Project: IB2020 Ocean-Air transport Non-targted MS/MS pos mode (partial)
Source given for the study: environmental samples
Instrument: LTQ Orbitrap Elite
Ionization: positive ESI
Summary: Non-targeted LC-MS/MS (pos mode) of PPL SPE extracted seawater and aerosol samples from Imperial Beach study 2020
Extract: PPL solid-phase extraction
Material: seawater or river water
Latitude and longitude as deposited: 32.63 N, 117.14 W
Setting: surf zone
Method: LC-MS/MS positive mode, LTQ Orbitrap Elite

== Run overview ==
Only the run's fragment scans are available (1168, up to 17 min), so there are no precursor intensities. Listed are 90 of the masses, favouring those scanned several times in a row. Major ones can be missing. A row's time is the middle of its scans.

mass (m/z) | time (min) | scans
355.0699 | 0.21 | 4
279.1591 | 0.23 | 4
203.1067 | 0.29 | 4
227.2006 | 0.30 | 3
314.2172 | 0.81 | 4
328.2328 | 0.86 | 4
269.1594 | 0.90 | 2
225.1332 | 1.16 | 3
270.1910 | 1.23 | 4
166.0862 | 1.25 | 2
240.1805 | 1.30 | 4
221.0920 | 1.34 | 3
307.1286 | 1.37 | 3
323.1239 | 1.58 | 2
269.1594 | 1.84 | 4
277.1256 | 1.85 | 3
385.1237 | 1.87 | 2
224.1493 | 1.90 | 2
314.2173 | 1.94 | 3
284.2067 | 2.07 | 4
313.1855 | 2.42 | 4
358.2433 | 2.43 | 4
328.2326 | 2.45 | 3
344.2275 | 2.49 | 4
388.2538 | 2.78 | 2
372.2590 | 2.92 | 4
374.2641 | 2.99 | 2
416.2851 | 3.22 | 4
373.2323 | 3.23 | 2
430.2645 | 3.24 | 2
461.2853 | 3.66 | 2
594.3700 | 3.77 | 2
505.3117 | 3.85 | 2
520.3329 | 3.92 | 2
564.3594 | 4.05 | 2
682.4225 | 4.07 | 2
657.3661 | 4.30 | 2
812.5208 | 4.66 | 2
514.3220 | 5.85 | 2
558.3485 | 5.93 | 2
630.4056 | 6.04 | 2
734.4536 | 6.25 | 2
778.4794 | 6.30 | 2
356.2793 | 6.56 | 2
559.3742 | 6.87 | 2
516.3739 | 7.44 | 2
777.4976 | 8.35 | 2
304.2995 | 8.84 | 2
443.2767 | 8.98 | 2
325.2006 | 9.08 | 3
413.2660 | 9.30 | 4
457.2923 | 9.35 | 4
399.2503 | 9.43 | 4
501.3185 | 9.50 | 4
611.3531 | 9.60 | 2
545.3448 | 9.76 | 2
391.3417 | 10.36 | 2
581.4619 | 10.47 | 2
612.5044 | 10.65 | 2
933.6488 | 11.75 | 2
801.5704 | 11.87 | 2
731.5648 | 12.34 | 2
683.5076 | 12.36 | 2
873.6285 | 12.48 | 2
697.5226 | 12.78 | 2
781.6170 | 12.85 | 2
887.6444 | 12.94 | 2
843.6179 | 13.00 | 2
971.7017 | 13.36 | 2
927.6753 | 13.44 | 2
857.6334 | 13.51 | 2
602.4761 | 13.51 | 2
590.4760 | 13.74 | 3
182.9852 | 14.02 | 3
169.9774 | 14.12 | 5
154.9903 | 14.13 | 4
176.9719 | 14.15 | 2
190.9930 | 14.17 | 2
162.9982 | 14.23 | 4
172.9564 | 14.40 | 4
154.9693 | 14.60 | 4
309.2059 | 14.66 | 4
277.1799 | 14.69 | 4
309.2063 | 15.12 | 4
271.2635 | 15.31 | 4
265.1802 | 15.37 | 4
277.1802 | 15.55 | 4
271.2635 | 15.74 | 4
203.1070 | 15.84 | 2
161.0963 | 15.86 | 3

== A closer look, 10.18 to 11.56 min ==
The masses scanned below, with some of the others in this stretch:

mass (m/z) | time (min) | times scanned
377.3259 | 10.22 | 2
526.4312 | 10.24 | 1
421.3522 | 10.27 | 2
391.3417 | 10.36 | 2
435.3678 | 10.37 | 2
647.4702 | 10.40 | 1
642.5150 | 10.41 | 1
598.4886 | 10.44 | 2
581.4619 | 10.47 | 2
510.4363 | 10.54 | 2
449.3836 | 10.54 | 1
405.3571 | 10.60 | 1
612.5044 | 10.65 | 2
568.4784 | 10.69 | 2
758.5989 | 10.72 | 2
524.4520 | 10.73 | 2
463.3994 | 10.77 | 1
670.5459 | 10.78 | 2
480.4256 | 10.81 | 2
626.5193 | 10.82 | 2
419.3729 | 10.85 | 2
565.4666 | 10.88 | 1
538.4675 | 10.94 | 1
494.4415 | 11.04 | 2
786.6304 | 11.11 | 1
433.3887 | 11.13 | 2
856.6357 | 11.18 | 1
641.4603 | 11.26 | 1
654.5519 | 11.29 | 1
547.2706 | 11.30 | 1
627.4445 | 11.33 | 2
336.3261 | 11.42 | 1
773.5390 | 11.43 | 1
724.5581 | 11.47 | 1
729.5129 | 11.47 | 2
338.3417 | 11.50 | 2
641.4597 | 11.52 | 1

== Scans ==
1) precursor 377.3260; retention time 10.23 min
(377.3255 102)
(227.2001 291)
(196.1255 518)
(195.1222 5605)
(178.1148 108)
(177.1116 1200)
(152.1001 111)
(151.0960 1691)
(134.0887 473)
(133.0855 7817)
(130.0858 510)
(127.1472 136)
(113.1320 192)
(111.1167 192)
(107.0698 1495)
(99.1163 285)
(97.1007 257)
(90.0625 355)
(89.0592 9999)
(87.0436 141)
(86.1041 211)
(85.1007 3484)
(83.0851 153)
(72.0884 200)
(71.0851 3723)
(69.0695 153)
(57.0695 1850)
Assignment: Tentatively 2-[2-[2-(2-tridecoxyethoxy)ethoxy]ethoxy]ethanol, CCCCCCCCCCCCCOCCOCCOCCOCCO or a related isomer (C21H44O5, [M+H]+). Confidence 0.58.
Peaks:
- m/z 57.0695 C4H9+
- m/z 71.0851 C5H11+
- m/z 85.1007 C6H13+
- m/z 107.0698 C4H11O3+
- m/z 151.0960 C6H15O4+
- m/z 195.1222 C8H19O5+
- m/z 377.3255 precursor

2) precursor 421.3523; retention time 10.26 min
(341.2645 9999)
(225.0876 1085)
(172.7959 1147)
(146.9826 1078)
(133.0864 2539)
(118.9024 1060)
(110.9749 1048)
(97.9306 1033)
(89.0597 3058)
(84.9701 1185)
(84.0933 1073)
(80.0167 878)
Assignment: Ion formula C23H49O6+; adduct and structure open. A better scan would help confirm this.

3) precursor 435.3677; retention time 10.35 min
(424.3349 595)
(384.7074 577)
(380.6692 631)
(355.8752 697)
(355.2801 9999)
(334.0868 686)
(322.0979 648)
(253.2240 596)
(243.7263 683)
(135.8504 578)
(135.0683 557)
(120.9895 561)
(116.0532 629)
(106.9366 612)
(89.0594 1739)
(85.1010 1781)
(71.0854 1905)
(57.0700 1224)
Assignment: Ion formula C24H51O6+; adduct and structure open. A better scan would help confirm this.

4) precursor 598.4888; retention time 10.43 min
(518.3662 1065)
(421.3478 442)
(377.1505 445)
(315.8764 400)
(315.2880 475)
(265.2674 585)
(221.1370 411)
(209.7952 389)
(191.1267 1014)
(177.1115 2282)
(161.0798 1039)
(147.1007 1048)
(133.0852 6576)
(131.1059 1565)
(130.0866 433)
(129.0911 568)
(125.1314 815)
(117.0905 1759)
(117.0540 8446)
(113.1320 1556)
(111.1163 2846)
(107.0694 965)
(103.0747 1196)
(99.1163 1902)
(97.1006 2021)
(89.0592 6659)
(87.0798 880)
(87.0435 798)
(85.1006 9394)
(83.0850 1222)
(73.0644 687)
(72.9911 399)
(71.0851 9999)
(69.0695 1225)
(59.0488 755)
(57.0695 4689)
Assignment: Tentatively CCCCCCCCCCCCCCCOCCOCCOCCOCCOCCOCCOCCOCCO or a related isomer (C31H64O9, [M+NH4]+). Confidence 0.60. Class: Organooxygen compounds.
Peaks:
- m/z 57.0695 C4H9+
- m/z 59.0488 C3H7O+
- m/z 69.0695 C5H9+
- m/z 71.0851 C5H11+
- m/z 73.0644 C4H9O+
- m/z 83.0850 C6H11+
- m/z 85.1006 C6H13+
- m/z 87.0435 C4H7O2+
- m/z 87.0798 C5H11O+
- m/z 97.1006 C7H13+
- m/z 99.1163 C7H15+
- m/z 103.0747 C5H11O2+
- m/z 107.0694 C4H11O3+
- m/z 111.1163 C8H15+
- m/z 113.1320 C8H17+
- m/z 117.0540 C5H9O3+
- m/z 117.0905 C6H13O2+
- m/z 125.1314 C9H17+
- m/z 129.0911 C7H13O2+
- m/z 131.1059 C7H15O2+
- m/z 147.1007 C7H15O3+
- m/z 161.0798 C7H13O4+
- m/z 191.1267 C9H19O4+
- m/z 315.2880 C19H39O3+

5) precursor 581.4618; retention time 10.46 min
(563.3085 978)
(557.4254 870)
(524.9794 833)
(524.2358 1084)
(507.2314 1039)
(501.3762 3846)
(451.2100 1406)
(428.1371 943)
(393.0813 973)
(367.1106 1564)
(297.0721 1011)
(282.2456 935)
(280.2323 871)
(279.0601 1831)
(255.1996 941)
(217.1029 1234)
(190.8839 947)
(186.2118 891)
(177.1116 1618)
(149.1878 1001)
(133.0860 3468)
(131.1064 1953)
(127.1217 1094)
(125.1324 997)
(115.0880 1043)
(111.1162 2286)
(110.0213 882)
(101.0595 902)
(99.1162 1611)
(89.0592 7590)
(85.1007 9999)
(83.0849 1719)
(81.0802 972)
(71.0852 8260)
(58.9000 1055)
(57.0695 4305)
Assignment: Tentatively CCCCCCCCCCCCCCCOCCOCCOCCOCCOCCOCCOCCOCCO or a related isomer (C31H64O9, [M+H]+). Confidence 0.51.
Ranked candidates for C31H64O9 [M+H]+:
- CCCCCCCCCCCCCCCOCCOCCOCCOCCOCCOCCOCCOCCO: 27%
- CCCCCCCCCCCCCOCC(C)OCC(C)OCCOCCOCCOCCOCCOCCO: 8%
- CCCCCCCCCCCCCOCCOCCOCCOCCOCCOCCOCCOCCOCC: 3%
- other: 62%
Peaks:
- m/z 57.0695 C4H9+
- m/z 71.0852 C5H11+
- m/z 83.0849 C6H11+
- m/z 85.1007 C6H13+
- m/z 99.1162 C7H15+
- m/z 101.0595 C5H9O2+
- m/z 111.1162 C8H15+
- m/z 125.1324 C9H17+
- m/z 131.1064 C7H15O2+
- m/z 501.3762 C28H53O7+

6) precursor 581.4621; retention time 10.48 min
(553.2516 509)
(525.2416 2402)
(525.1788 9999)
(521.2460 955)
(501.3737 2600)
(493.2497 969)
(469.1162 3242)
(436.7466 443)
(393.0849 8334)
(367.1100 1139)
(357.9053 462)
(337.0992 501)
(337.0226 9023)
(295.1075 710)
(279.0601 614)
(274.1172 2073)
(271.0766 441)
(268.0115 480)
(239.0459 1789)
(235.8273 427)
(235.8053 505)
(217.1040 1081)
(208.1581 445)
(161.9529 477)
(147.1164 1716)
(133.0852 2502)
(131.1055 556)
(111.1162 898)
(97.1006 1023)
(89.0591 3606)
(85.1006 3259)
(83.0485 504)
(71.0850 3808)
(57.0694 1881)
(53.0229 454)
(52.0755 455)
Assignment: Tentative composition C31H65O9+. A better scan would help confirm this. Some main peaks are unassigned, so the spectrum may be mixed.

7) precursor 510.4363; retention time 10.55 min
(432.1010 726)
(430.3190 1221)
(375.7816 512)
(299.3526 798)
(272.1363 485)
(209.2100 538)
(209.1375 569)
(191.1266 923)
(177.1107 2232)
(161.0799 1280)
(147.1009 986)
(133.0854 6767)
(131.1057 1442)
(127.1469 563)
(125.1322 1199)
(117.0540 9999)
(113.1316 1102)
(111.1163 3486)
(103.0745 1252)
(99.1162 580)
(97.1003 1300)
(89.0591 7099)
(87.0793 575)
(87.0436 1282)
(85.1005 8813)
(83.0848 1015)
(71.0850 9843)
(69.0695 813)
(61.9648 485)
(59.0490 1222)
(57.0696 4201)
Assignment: Tentatively CCCCCCCCCCCCCCCOCCOCCOCCOCCOCCOCCO or a related isomer (C27H56O7, [M+NH4]+). Confidence 0.51. Class: Organooxygen compounds.
Ranked candidates for C27H56O7 [M+NH4]+:
- CCCCCCCCCCCCCCCOCCOCCOCCOCCOCCOCCO: 10%
- CCCCCCCCCCCCCCOCCOCCOCCOCCOCCOCCOC (in silico): 3%
- CCCCCCCCCCCCCOCC(C)OCC(C)OCCOCCOCCOCCO: 3%
- other: 84%
Peaks:
- m/z 57.0696 C4H9+
- m/z 59.0490 C3H7O+
- m/z 69.0695 C5H9+
- m/z 71.0850 C5H11+
- m/z 83.0848 C6H11+
- m/z 85.1005 C6H13+
- m/z 87.0436 C4H7O2+
- m/z 87.0793 C5H11O+
- m/z 97.1003 C7H13+
- m/z 99.1162 C7H15+
- m/z 103.0745 C5H11O2+
- m/z 111.1163 C8H15+
- m/z 113.1316 C8H17+
- m/z 117.0540 C5H9O3+
- m/z 125.1322 C9H17+
- m/z 127.1469 C9H19+
- m/z 131.1057 C7H15O2+
- m/z 147.1009 C7H15O3+
- m/z 161.0799 C7H13O4+
- m/z 191.1266 C9H19O4+
- m/z 209.1375 C9H21O5+

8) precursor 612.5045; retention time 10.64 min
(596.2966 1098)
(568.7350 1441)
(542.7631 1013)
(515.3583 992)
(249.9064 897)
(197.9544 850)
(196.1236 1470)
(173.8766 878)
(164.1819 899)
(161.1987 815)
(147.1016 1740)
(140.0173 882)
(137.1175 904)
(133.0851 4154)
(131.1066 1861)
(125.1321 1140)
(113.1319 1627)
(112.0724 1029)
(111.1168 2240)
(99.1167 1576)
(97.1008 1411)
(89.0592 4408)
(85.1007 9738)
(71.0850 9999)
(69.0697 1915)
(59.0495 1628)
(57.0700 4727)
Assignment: Likely formula C32H66O9 ([M+NH4]+, ion C32H70NO9+). Confidence 0.94.
Ranked candidates for C32H66O9 [M+NH4]+:
- CCCCCCCCCCCCCOCC(C)OCC(C)OCC(C)OCCOCCOCCOCCOCCO: 16%
- CCCCCCCCCCCCCOCCOCCOCCOCCOCCOCCOCCOCCOC(C)C: 10%
- CCCCCCCCCCCCCCCCOCCOCCOCCOCCOCCOCCOCCOCCO: 6%
- other: 68%
Peaks:
- m/z 57.0700 C4H9+
- m/z 59.0495 C3H7O+
- m/z 69.0697 C5H9+
- m/z 71.0850 C5H11+
- m/z 85.1007 C6H13+
- m/z 97.1008 C7H13+
- m/z 99.1167 C7H15+
- m/z 111.1168 C8H15+
- m/z 113.1319 C8H17+
- m/z 125.1321 C9H17+
- m/z 131.1066 C7H15O2+
- m/z 147.1016 C7H15O3+
- m/z 196.1236 C15H16+•

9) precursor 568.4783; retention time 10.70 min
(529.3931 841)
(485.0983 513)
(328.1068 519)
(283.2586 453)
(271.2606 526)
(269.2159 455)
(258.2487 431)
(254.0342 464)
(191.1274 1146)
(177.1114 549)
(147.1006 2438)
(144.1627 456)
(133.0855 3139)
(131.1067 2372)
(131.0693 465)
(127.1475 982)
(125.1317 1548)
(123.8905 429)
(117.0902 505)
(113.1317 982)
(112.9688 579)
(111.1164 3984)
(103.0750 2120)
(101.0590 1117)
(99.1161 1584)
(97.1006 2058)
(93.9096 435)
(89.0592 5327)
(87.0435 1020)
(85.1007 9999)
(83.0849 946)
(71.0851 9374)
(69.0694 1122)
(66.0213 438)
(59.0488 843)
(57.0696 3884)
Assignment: Likely formula C30H62O8 ([M+NH4]+, ion C30H66NO8+). Confidence 0.96. Class: Organooxygen compounds.
Ranked candidates for C30H62O8 [M+NH4]+:
- CCCCCCCCCCCCCOCC(C)OCC(C)OCC(C)OCCOCCOCCOCCO: 20%
- CCCCCCCCCCCCCOCCOCCOCCOCCOCCOCCOCCOC(C)C: 5%
- other: 75%
Peaks:
- m/z 57.0696 C4H9+
- m/z 59.0488 C3H7O+
- m/z 69.0694 C5H9+
- m/z 71.0851 C5H11+
- m/z 83.0849 C6H11+
- m/z 85.1007 C6H13+
- m/z 87.0435 C4H7O2+
- m/z 97.1006 C7H13+
- m/z 99.1161 C7H15+
- m/z 101.0590 C5H9O2+
- m/z 103.0750 C5H11O2+
- m/z 111.1164 C8H15+
- m/z 113.1317 C8H17+
- m/z 117.0902 C6H13O2+
- m/z 125.1317 C9H17+
- m/z 127.1475 C9H19+
- m/z 131.0693 C6H11O3+
- m/z 131.1067 C7H15O2+
- m/z 147.1006 C7H15O3+
- m/z 191.1274 C9H19O4+

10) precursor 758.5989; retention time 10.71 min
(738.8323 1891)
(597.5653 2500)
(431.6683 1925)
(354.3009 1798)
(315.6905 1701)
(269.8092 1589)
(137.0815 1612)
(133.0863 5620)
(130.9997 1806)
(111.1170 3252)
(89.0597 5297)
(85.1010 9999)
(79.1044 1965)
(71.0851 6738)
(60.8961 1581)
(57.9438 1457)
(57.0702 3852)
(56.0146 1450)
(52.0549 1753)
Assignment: Tentative composition C39H84NO12+. Confidence 0.85.
Peaks:
- m/z 57.0702 C4H9+
- m/z 71.0851 C5H11+
- m/z 85.1010 C6H13+
- m/z 89.0597 C4H9O2+
- m/z 111.1170 C8H15+

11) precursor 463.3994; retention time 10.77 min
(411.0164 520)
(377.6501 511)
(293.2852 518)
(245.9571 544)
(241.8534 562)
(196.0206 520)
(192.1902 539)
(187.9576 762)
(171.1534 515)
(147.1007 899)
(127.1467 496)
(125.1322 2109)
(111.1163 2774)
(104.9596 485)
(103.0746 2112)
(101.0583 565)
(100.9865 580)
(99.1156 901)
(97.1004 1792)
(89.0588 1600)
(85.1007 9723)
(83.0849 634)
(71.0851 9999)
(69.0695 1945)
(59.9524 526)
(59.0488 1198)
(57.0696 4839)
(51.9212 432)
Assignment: Tentative composition C26H55O6+. Confidence 0.56.
Ranked candidates for C26H54O6 [M+H]+:
- CCCCCCCCCCCCCOCC(C)OCC(C)OCC(C)OCCOCCO: 40%
- other: 60%
Peaks:
- m/z 57.0696 C4H9+
- m/z 59.0488 C3H7O+
- m/z 69.0695 C5H9+
- m/z 71.0851 C5H11+
- m/z 83.0849 C6H11+
- m/z 85.1007 C6H13+
- m/z 97.1004 C7H13+
- m/z 99.1156 C7H15+
- m/z 101.0583 C5H9O2+
- m/z 103.0746 C5H11O2+
- m/z 111.1163 C8H15+
- m/z 125.1322 C9H17+
- m/z 127.1467 C9H19+
- m/z 147.1007 C7H15O3+

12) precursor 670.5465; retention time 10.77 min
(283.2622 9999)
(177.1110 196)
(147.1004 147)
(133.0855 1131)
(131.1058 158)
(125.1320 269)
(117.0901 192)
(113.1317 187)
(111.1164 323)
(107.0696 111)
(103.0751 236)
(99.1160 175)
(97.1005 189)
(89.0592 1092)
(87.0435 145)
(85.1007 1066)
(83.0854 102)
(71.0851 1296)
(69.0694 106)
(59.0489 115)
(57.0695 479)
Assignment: Tentatively CCCCCCCCCCCCOCC(C)OCC(C)OCC(C)OCC(C)OCC(C)OCCOCCOCCOCCO or a related isomer (C35H72O10, [M+NH4]+). Confidence 0.51.
Peaks:
- m/z 57.0695 C4H9+
- m/z 71.0851 C5H11+
- m/z 85.1007 C6H13+
- m/z 283.2622 C18H35O2+

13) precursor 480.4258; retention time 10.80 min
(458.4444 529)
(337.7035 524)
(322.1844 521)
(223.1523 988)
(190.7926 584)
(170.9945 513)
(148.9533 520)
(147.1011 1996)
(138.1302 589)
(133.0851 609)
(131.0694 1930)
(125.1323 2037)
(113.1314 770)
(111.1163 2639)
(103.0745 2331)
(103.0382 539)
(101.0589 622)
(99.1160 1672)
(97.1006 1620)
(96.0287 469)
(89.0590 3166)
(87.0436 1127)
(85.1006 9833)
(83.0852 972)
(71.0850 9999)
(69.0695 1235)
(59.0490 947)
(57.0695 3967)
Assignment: Tentatively CCCCCCCCCCCCCOCC(C)OCC(C)OCC(C)OCCOCCO or a related isomer (C26H54O6, [M+NH4]+). Confidence 0.51.
Ranked candidates for C26H54O6 [M+NH4]+:
- CCCCCCCCCCCCCOCC(C)OCC(C)OCC(C)OCCOCCO: 35%
- CCCCCCCCCCCCCCOCC(C)OCC(C)OCCOCCOCCO: 5%
- other: 60%
Peaks:
- m/z 57.0695 C4H9+
- m/z 59.0490 C3H7O+
- m/z 69.0695 C5H9+
- m/z 71.0850 C5H11+
- m/z 83.0852 C6H11+
- m/z 85.1006 C6H13+
- m/z 87.0436 C4H7O2+
- m/z 97.1006 C7H13+
- m/z 99.1160 C7H15+
- m/z 101.0589 C5H9O2+
- m/z 103.0382 C4H7O3+
- m/z 103.0745 C5H11O2+
- m/z 111.1163 C8H15+
- m/z 113.1314 C8H17+
- m/z 125.1323 C9H17+
- m/z 131.0694 C6H11O3+
- m/z 147.1011 C7H15O3+
- m/z 223.1523 C10H23O5+

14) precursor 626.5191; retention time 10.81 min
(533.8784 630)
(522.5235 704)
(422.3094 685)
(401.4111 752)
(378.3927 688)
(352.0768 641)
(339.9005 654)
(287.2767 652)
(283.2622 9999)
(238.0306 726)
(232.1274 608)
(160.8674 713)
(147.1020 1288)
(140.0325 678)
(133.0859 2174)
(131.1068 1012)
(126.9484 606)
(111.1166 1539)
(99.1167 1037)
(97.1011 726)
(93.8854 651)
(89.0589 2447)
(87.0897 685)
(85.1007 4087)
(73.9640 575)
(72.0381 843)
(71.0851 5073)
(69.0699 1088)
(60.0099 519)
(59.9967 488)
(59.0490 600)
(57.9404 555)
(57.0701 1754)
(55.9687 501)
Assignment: Tentative composition C33H72NO9+. Confidence 0.58.
Ranked candidates for C33H68O9 [M+NH4]+:
- CCCCCCCCCCCCCCCCCOCCOCCOCCOCCOCCOCCOCCOCCO: 22%
- other: 78%
Peaks:
- m/z 57.0701 C4H9+
- m/z 59.0490 C3H7O+
- m/z 69.0699 C5H9+
- m/z 71.0851 C5H11+
- m/z 85.1007 C6H13+
- m/z 97.1011 C7H13+
- m/z 99.1167 C7H15+
- m/z 111.1166 C8H15+
- m/z 131.1068 C7H15O2+
- m/z 283.2622 C18H35O2+

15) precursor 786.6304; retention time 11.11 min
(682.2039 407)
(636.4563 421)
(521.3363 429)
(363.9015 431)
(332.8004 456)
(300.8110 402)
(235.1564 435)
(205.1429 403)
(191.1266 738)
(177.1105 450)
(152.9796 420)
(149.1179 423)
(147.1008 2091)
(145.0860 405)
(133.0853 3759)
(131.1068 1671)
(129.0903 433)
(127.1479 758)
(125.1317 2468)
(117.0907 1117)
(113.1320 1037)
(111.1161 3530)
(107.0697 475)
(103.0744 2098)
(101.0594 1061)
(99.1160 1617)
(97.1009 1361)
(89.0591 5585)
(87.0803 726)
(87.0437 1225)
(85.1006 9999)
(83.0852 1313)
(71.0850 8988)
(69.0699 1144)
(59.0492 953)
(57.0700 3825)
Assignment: Likely formula C41H84O12 ([M+NH4]+, ion C41H88NO12+). Confidence 0.90.
Ranked candidates for C41H84O12 [M+NH4]+:
- CCCCCCCCCCCCOCC(C)OCC(C)OCC(C)OCC(C)OCC(C)OCC(C)OCC(C)OCCOCCOCCOCCO (in silico): 9%
- CCCCCCCCCCCCCCOCC(C)OCC(C)OCC(C)OCC(C)OCC(C)OCCOCCOCCOCCOCCOCCO: 7%
- CCCCCCCCCCCCCOCC(C)OCC(C)OCC(C)OCC(C)OCC(C)OCC(C)OCCOCCOCCOCCOCCO: 7%
- other: 77%
Peaks:
- m/z 57.0700 C4H9+
- m/z 59.0492 C3H7O+
- m/z 69.0699 C5H9+
- m/z 71.0850 C5H11+
- m/z 83.0852 C6H11+
- m/z 85.1006 C6H13+
- m/z 87.0437 C4H7O2+
- m/z 87.0803 C5H11O+
- m/z 97.1009 C7H13+
- m/z 99.1160 C7H15+
- m/z 101.0594 C5H9O2+
- m/z 103.0744 C5H11O2+
- m/z 107.0697 C4H11O3+
- m/z 111.1161 C8H15+
- m/z 113.1320 C8H17+
- m/z 117.0907 C6H13O2+
- m/z 125.1317 C9H17+
- m/z 127.1479 C9H19+
- m/z 129.0903 C7H13O2+
- m/z 131.1068 C7H15O2+
- m/z 145.0860 C7H13O3+
- m/z 147.1008 C7H15O3+
- m/z 191.1266 C9H19O4+
- m/z 205.1429 C10H21O4+

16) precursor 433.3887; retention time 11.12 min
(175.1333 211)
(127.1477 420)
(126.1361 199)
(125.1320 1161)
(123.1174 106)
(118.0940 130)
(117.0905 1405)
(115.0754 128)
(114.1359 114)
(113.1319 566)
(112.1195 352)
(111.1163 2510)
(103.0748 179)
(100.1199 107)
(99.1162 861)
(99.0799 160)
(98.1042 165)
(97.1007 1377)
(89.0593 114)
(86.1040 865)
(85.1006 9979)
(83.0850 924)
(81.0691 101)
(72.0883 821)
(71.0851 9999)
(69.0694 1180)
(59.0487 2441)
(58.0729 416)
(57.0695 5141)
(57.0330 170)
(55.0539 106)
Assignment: Likely formula C25H52O5 ([M+H]+, ion C25H53O5+). Confidence 0.86. Class: Organooxygen compounds.
Ranked candidates for C25H52O5 [M+H]+:
- CCCCCCCCCCCCCOCC(C)OCC(C)OCC(C)OCC(C)O (in silico): 16%
- other: 84%
Peaks:
- m/z 57.0695 C4H9+
- m/z 59.0487 C3H7O+
- m/z 69.0694 C5H9+
- m/z 71.0851 C5H11+
- m/z 83.0850 C6H11+
- m/z 85.1006 C6H13+
- m/z 97.1007 C7H13+
- m/z 99.1162 C7H15+
- m/z 111.1163 C8H15+
- m/z 113.1319 C8H17+
- m/z 117.0905 C6H13O2+
- m/z 125.1320 C9H17+
- m/z 127.1477 C9H19+

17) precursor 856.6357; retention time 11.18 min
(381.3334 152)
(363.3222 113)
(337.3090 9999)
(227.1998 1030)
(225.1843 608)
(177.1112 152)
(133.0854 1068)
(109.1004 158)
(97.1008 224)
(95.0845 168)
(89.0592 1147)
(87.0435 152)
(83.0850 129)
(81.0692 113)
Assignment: Likely CCCCCCCCCCCC(=O)OCCOCCOCCOCCOCCOCCOCCOCCOCCOCCOCCOC(=O)CCCCCCCCC or a close isomer (C44H86O14, [M+NH4]+). A better scan would help confirm this. Confidence 0.71.
Peaks:
- m/z 89.0592 C4H9O2+
- m/z 225.1843 C14H25O2+
- m/z 227.1998 C14H27O2+
- m/z 337.3090 C22H41O2+

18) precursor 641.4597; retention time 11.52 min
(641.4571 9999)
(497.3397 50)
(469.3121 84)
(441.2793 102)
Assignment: Likely formula C34H66O9 ([M+Na]+, ion C34H66NaO9+). A better scan would help confirm this. Confidence 0.77.
Ranked candidates for C34H66O9 [M+Na]+:
- CCCCCCCCCCCC(=O)OCCOCCOCCOCCOCCOCCOC(=O)CCCCCCCCC: 31%
- other: 69%
Peaks:
- m/z 441.2793 C22H42NaO7+
- m/z 469.3121 C24H46NaO7+
- m/z 641.4571 precursor

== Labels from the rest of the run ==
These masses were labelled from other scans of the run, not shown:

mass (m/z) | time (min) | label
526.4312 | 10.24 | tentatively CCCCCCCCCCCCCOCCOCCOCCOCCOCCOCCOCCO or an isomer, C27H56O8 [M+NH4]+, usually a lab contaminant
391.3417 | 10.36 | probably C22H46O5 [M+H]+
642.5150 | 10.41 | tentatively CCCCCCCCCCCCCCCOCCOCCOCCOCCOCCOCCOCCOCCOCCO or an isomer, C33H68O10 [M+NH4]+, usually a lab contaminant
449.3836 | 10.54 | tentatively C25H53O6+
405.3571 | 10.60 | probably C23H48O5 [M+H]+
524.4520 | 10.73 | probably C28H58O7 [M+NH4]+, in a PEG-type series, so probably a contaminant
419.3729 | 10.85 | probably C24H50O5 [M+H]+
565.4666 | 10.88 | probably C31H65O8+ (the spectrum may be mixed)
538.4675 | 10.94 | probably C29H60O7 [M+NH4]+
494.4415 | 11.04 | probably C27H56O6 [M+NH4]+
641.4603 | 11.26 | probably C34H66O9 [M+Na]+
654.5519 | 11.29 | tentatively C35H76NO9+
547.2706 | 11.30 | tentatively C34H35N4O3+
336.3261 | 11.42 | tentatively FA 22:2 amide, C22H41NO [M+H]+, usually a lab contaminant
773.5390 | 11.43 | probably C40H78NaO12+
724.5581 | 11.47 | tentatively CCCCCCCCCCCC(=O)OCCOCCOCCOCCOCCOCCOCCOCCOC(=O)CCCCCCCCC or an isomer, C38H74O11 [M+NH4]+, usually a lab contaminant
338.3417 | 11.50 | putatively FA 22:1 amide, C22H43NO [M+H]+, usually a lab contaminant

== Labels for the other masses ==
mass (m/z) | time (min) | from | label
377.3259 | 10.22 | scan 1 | tentatively 2-[2-[2-(2-tridecoxyethoxy)ethoxy]ethoxy]ethanol or an isomer, C21H44O5 [M+H]+, usually a lab contaminant
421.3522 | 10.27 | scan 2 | probably C23H49O6+
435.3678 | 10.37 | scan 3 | probably C24H51O6+
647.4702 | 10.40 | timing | probably [M+Na]+ of the molecule that gives 642.5150 (tentatively CCCCCCCCCCCCCCCOCCOCCOCCOCCOCCOCCOCCOCCOCCO or an isomer), usually a lab contaminant
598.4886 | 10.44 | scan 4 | tentatively CCCCCCCCCCCCCCCOCCOCCOCCOCCOCCOCCOCCOCCO or an isomer, C31H64O9 [M+NH4]+, usually a lab contaminant
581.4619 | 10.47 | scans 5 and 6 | tentatively CCCCCCCCCCCCCCCOCCOCCOCCOCCOCCOCCOCCOCCO or an isomer, C31H64O9 [M+H]+, usually a lab contaminant
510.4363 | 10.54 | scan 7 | tentatively CCCCCCCCCCCCCCCOCCOCCOCCOCCOCCOCCO or an isomer, C27H56O7 [M+NH4]+, usually a lab contaminant
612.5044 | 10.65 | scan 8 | probably C32H66O9 [M+NH4]+, in a PEG-type series, so probably a contaminant
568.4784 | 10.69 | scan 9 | probably C30H62O8 [M+NH4]+, in a PEG-type series, so probably a contaminant
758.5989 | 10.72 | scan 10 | tentatively C39H84NO12+
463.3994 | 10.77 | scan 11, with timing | probably [M+H]+ of the molecule that gives 480.4256 (tentatively CCCCCCCCCCCCCOCC(C)OCC(C)OCC(C)OCCOCCO or an isomer), usually a lab contaminant
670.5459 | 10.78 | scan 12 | tentatively CCCCCCCCCCCCOCC(C)OCC(C)OCC(C)OCC(C)OCC(C)OCCOCCOCCOCCO or an isomer, C35H72O10 [M+NH4]+, usually a lab contaminant
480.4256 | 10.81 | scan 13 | tentatively CCCCCCCCCCCCCOCC(C)OCC(C)OCC(C)OCCOCCO or an isomer, C26H54O6 [M+NH4]+, usually a lab contaminant
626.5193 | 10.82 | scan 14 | tentatively C33H72NO9+
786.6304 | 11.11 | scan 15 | probably C41H84O12 [M+NH4]+
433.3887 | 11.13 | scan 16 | probably C25H52O5 [M+H]+
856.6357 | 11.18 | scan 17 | likely CCCCCCCCCCCC(=O)OCCOCCOCCOCCOCCOCCOCCOCCOCCOCCOCCOC(=O)CCCCCCCCC or an isomer, C44H86O14 [M+NH4]+, usually a lab contaminant
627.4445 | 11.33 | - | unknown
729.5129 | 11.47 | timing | probably [M+Na]+ of the molecule that gives 724.5581 (C38H74O11), usually a lab contaminant
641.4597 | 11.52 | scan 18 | probably C34H66O9 [M+Na]+

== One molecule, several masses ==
- At 10.41 min, 2 masses probably come from one molecule, tentatively CCCCCCCCCCCCCCCOCCOCCOCCOCCOCCOCCOCCOCCOCCO or an isomer (C33H68O10), usually a lab contaminant: 642.5150 [M+NH4]+ and 647.4702 [M+Na]+.
- At 10.81 min, 2 masses probably come from one molecule, tentatively CCCCCCCCCCCCCOCC(C)OCC(C)OCC(C)OCCOCCO or an isomer (C26H54O6), usually a lab contaminant: 480.4256 [M+NH4]+ and 463.3994 [M+H]+.
- At 11.47 min, 2 masses probably come from one molecule, tentatively CCCCCCCCCCCC(=O)OCCOCCOCCOCCOCCOCCOCCOCCOC(=O)CCCCCCCCC or an isomer (C38H74O11), usually a lab contaminant: 724.5581 [M+NH4]+ and 729.5129 [M+Na]+.